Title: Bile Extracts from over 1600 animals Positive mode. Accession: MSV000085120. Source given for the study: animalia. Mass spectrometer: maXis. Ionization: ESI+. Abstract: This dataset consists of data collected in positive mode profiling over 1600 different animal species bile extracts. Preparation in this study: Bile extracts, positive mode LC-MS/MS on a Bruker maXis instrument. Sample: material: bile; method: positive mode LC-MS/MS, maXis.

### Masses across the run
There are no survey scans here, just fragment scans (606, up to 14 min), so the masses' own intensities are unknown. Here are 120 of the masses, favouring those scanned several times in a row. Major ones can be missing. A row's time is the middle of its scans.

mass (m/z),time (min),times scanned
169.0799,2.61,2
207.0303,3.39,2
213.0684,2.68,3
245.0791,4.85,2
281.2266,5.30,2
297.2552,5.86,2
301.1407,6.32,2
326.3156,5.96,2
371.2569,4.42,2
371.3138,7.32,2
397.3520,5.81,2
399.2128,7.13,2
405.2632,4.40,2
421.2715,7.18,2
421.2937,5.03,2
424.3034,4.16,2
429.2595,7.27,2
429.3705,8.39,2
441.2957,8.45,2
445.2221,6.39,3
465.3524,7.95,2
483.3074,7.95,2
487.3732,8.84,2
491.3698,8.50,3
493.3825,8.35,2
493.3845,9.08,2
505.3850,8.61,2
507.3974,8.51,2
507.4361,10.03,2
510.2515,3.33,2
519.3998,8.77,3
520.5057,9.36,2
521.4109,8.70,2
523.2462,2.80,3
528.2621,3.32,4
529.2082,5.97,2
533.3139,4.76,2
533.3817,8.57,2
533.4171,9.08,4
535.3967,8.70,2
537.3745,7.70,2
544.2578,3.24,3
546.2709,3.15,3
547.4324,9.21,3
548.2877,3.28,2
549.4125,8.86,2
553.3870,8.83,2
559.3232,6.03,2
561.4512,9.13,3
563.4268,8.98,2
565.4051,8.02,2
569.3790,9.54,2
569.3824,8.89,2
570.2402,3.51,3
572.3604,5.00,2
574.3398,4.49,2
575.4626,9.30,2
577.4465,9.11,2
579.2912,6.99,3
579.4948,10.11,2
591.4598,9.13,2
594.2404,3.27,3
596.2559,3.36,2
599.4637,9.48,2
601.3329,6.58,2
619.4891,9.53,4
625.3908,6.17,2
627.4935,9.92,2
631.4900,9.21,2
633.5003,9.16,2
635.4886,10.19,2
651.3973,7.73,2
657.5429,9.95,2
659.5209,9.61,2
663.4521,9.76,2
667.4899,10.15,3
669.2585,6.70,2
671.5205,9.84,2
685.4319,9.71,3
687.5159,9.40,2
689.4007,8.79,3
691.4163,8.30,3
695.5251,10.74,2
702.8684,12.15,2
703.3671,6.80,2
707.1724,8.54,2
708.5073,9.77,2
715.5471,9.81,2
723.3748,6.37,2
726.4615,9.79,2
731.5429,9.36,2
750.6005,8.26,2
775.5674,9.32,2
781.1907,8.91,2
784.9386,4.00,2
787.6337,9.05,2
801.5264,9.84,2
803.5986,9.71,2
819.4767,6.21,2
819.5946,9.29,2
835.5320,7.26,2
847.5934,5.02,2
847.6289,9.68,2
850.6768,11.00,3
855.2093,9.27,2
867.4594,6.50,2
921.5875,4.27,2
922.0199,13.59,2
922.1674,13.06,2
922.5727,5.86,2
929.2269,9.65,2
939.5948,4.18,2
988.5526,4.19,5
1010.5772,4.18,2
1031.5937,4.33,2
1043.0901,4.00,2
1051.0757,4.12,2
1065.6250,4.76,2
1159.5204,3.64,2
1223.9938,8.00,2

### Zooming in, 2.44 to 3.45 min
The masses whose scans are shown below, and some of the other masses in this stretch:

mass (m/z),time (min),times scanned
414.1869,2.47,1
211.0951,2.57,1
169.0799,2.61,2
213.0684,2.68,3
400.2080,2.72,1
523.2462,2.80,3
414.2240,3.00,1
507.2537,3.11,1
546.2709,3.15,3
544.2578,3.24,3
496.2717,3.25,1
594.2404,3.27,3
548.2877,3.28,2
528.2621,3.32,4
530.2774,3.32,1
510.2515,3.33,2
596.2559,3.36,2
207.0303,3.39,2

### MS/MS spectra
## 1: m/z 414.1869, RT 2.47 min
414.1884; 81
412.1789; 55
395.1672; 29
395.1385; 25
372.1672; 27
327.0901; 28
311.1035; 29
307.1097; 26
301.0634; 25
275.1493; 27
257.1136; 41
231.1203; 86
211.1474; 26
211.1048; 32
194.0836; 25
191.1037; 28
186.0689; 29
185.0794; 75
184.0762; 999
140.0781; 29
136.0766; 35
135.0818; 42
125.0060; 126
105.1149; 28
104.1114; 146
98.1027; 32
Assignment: A weak lead: LPC 8:1;O2, C16H32NO9P, [M+H]+. This scan alone may not settle the call. Confidence 0.67.

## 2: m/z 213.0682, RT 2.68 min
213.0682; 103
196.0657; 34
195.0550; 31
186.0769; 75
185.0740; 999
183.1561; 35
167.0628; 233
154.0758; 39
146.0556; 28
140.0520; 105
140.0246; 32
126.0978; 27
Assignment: Tentative formulas, best first: C9H13N2O2S+ 0.40. Mass differences fit CO to 185.0740, CH2O2 to 167.0628.

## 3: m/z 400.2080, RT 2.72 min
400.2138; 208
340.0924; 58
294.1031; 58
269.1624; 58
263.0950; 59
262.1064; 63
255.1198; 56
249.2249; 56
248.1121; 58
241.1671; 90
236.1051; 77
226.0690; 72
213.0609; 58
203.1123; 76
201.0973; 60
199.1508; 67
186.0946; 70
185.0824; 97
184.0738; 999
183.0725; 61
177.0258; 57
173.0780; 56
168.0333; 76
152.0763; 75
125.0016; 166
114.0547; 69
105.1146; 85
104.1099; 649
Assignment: Ion formula probably C16H35NO8P+. Confidence 0.56.
Possible structures for C16H34NO8P [M+H]+ (probability): CCCCCCOCC(COP(=O)([O-])OCC[N+](C)(C)C)OC(=O)OC (10%); none of these (90%)

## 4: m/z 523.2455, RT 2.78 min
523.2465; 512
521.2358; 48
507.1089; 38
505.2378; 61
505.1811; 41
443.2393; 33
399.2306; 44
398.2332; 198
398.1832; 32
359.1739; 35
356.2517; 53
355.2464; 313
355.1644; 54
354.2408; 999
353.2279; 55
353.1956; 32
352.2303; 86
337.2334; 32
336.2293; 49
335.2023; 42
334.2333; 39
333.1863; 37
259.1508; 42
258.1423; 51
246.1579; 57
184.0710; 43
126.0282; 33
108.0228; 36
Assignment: Tentative formulas, best first: C26H39N2O7S+ 0.27.

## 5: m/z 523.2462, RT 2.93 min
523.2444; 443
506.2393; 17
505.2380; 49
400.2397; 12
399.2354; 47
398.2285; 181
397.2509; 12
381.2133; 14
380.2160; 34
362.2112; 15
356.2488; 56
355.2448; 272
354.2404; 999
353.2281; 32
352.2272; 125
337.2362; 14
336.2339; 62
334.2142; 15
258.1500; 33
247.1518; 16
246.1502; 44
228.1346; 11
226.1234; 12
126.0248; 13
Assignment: Tentative formulas, best first: C26H39N2O7S+ 0.28.

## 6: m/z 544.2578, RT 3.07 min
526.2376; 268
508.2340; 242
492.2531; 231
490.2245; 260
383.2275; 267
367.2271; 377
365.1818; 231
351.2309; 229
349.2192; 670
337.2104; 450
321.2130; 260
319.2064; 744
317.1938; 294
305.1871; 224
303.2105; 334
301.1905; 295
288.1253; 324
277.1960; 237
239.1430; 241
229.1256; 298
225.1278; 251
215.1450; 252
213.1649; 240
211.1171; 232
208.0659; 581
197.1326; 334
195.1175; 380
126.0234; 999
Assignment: Ion formula probably C26H42NO9S+. Confidence 0.55.

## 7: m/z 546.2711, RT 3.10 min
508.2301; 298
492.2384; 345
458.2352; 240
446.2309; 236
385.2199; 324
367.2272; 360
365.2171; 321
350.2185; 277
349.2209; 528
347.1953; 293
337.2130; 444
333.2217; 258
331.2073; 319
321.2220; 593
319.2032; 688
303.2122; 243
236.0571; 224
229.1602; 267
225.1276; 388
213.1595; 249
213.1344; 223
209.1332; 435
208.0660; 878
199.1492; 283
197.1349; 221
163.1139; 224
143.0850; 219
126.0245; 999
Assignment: Ion formula probably C26H44NO9S+. Confidence 0.80. Class: Steroids and steroid derivatives.

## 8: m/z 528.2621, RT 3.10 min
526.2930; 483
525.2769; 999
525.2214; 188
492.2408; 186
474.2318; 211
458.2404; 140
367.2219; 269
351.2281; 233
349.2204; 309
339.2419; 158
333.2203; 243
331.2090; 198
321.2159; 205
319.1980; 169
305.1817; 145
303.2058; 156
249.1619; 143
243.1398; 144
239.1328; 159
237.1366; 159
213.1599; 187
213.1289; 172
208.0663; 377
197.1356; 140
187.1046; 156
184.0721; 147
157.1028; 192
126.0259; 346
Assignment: Ion formula probably C26H42NO8S+. Confidence 0.65. Class: Steroids and steroid derivatives.

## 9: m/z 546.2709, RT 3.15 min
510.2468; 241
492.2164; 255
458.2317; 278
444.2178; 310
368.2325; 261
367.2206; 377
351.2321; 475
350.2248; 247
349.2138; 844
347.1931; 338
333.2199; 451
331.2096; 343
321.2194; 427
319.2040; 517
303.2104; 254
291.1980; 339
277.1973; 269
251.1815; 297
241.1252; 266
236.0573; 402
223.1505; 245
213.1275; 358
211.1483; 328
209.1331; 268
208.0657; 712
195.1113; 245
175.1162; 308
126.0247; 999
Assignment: Ion formula probably C26H44NO9S+. This scan alone may not settle the call. Confidence 0.78.

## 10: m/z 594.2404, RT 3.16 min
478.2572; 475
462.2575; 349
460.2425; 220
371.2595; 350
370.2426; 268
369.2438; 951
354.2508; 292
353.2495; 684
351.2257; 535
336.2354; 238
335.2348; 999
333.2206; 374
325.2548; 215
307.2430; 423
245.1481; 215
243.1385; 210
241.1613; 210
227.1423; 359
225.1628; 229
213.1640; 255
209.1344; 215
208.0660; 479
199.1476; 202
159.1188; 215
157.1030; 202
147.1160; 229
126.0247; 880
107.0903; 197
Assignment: Ion formula probably C26H44NO10S2+. Confidence 0.55. Class: Steroids and steroid derivatives.
Possible structures for C26H43NO10S2 [M+H]+ (probability): Taurocholenate sulfate, CC(C=CC(=O)NCCS(=O)(=O)O)C1CCC2C3C(O)CC4CC(OS(=O)(=O)O)CCC4(C)C3CC(O)C12C (15%); CC(CCC(=O)NCCS(=O)(=O)O)C1CCC2C3C(O)C=C4CC(OS(=O)(=O)O)CCC4(C)C3CC(O)C12C (10%); none of these (75%)

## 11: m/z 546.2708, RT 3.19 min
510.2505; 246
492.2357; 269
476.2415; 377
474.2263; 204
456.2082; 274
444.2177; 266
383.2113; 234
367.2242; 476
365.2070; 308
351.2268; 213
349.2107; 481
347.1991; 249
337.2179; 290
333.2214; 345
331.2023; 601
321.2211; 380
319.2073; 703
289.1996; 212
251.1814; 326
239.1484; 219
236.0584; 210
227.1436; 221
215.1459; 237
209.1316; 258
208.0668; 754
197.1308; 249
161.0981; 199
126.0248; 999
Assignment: Ion formula probably C26H44NO9S+. This scan alone may not settle the call. Confidence 0.77.

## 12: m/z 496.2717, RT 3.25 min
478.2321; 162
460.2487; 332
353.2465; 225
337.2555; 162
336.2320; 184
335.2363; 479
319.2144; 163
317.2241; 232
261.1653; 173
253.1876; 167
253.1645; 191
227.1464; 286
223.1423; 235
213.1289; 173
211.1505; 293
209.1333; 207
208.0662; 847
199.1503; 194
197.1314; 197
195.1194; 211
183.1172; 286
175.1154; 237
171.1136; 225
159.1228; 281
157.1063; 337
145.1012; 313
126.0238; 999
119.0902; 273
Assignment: Ion formula C26H42NO6S+; adduct and structure open. Confidence 0.99. Class: Steroids and steroid derivatives.

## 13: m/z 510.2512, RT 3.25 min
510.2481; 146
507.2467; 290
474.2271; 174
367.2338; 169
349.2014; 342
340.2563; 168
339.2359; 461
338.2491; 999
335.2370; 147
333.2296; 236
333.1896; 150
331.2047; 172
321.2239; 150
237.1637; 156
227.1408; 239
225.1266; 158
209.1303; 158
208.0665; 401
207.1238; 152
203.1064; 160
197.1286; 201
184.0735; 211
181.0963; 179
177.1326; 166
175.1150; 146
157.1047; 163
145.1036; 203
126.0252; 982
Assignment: Tentatively Taurodehydrocholic acid, CC(CCC(=O)NCCS(=O)(=O)O)C1CCC2C3C(=O)CC4CC(=O)CCC4(C)C3CC(=O)C12C or a related isomer (C26H39NO7S, [M+H]+). Confidence 0.59. Class: Steroids and steroid derivatives.
Possible structures for C26H39NO7S [M+H]+ (probability): Taurodehydrocholic acid, CC(CCC(=O)NCCS(=O)(=O)O)C1CCC2C3C(=O)CC4CC(=O)CCC4(C)C3CC(=O)C12C (47%); none of these (53%)

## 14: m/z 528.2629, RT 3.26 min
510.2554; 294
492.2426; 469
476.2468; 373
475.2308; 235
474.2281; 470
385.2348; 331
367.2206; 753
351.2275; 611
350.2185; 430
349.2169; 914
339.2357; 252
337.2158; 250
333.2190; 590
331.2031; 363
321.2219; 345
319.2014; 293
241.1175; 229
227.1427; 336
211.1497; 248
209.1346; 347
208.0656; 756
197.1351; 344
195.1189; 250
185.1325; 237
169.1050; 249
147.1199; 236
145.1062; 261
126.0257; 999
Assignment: Ion formula probably C26H42NO8S+. Confidence 0.78. Class: Steroids and steroid derivatives. This scan alone may not settle the call.

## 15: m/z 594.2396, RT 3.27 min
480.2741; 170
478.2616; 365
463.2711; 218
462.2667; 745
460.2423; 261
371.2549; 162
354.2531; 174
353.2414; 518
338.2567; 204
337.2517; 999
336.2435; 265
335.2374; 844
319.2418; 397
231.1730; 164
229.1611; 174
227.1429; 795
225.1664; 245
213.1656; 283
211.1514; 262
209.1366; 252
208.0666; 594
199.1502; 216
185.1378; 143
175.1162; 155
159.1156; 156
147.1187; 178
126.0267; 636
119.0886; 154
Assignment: Ion formula probably C26H44NO10S2+. Confidence 0.64.

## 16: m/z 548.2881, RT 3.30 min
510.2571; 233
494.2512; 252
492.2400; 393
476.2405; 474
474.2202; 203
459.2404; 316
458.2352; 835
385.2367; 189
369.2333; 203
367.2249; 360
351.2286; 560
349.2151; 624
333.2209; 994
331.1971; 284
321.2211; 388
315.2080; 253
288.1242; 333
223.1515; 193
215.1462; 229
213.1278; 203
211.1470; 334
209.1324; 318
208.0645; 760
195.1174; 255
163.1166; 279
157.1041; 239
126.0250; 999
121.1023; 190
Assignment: Ion formula probably C26H46NO9S+. This ion alone may not settle the call. Confidence 0.60.

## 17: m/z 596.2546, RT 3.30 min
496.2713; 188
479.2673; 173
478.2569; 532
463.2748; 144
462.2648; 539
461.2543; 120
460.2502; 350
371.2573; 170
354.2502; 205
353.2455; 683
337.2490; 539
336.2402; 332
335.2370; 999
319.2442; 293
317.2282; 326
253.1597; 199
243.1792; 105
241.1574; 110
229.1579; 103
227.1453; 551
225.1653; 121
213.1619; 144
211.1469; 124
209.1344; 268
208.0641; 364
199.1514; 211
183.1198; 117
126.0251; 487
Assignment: Tentatively 3-Sulfocholyltaurine, CC(CCC(=O)NCCS(=O)(=O)O)C1CCC2C3C(O)CC4CC(OS(=O)(=O)O)CCC4(C)C3CC(O)C12C or a related isomer (C26H45NO10S2, [M+H]+). Confidence 0.51. Class: Steroids and steroid derivatives.

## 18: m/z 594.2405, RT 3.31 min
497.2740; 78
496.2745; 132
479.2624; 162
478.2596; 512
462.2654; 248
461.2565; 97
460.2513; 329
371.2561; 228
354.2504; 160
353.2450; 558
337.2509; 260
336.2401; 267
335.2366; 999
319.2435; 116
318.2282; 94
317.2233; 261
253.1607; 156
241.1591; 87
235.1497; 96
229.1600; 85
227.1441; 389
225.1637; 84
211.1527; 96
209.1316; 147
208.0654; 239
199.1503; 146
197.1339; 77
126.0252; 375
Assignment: Likely formula C26H43NO10S2 ([M+H]+, ion C26H44NO10S2+). Confidence 0.74. Class: Steroids and steroid derivatives.
Possible structures for C26H43NO10S2 [M+H]+ (probability): CC(CCC(=O)NCCS(=O)(=O)O)C1CCC2C3C(=O)CC4CC(OS(=O)(=O)O)CCC4(C)C3CC(O)C12C (in silico) (10%); none of these (90%)

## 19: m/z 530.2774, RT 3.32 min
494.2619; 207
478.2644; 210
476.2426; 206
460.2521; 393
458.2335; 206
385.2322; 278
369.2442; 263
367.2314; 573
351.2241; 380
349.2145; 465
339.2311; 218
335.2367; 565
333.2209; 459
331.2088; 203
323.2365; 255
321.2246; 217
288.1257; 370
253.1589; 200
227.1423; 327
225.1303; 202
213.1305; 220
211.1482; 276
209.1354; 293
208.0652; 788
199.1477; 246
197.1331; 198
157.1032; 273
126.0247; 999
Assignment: Ion formula probably C26H44NO8S+. Confidence 0.84. Class: Steroids and steroid derivatives.

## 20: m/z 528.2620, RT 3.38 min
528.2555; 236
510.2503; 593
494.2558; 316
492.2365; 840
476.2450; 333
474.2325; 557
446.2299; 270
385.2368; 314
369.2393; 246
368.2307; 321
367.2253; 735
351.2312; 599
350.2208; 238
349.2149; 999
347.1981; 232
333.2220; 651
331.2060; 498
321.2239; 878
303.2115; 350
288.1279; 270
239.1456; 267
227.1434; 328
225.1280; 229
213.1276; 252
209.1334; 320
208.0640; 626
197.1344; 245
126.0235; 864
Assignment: Ion formula probably C26H42NO8S+. Confidence 0.82. Class: Steroids and steroid derivatives.

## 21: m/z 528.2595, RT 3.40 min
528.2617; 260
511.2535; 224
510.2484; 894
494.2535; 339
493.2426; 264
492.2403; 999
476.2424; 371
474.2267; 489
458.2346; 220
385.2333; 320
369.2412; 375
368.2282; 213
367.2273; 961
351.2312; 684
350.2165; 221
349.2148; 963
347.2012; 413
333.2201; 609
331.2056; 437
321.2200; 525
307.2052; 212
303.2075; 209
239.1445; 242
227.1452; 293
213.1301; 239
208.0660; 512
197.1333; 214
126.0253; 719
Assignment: Ion formula probably C26H42NO8S+. Confidence 0.82. Class: Steroids and steroid derivatives.

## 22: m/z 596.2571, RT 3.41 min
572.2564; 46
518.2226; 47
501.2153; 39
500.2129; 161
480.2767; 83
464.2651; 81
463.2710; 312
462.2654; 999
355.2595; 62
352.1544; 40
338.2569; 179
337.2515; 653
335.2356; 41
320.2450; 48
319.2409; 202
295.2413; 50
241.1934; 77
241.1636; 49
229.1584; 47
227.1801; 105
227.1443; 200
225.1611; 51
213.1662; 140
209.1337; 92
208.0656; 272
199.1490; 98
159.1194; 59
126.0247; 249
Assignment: Tentatively 3-Sulfocholyltaurine, CC(CCC(=O)NCCS(=O)(=O)O)C1CCC2C3C(O)CC4CC(OS(=O)(=O)O)CCC4(C)C3CC(O)C12C or a related isomer (C26H45NO10S2, [M+H]+). Confidence 0.52. Class: Steroids and steroid derivatives.
Possible structures for C26H45NO10S2 [M+H]+ (probability): 3-Sulfocholyltaurine, CC(CCC(=O)NCCS(=O)(=O)O)C1CCC2C3C(O)CC4CC(OS(=O)(=O)O)CCC4(C)C3CC(O)C12C (40%); CC(CCC(=O)NCCS(=O)(=O)O)C1CCC2C3C(OS(=O)(=O)O)CC4CC(O)CCC4(C)C3CC(O)C12C (13%); CC(CCC(=O)NCCS(=O)(=O)O)C1CCC2C3C(OS(=O)(=O)O)C(O)C4CC(O)CCC4(C)C3CCC12C (6%); none of these (41%)

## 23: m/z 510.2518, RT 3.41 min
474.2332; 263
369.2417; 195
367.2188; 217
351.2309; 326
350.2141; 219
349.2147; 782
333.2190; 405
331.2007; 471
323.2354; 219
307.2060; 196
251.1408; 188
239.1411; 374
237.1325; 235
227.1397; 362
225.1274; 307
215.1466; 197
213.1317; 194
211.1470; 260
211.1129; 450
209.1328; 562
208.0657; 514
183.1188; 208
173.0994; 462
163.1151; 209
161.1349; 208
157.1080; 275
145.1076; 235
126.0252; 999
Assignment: Mass differences fit 2 H2O to 474.2332. Fragments with one fitting formula: 157.1080 C6H13N4O+, 145.1076 C5H13N4O+.

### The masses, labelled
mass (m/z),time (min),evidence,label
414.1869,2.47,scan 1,"tentatively LPC 8:1;O2, C16H32NO9P [M+H]+"
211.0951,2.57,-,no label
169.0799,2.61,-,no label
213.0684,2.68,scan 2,no label
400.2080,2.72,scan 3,tentatively C16H35NO8P+
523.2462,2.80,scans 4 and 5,no label
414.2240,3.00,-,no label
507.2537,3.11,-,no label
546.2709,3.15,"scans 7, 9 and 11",tentatively C26H44NO9S+
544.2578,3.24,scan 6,tentatively C26H42NO9S+
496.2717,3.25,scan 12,C26H42NO6S+
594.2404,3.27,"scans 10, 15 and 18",probably C26H43NO10S2 [M+H]+
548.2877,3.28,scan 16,tentatively C26H46NO9S+
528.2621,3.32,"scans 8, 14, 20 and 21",tentatively C26H42NO8S+
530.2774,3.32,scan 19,tentatively C26H44NO8S+
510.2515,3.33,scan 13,"tentatively Taurodehydrocholic acid or an isomer, C26H39NO7S [M+H]+"
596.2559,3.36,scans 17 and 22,"tentatively 3-Sulfocholyltaurine or an isomer, C26H45NO10S2 [M+H]+"
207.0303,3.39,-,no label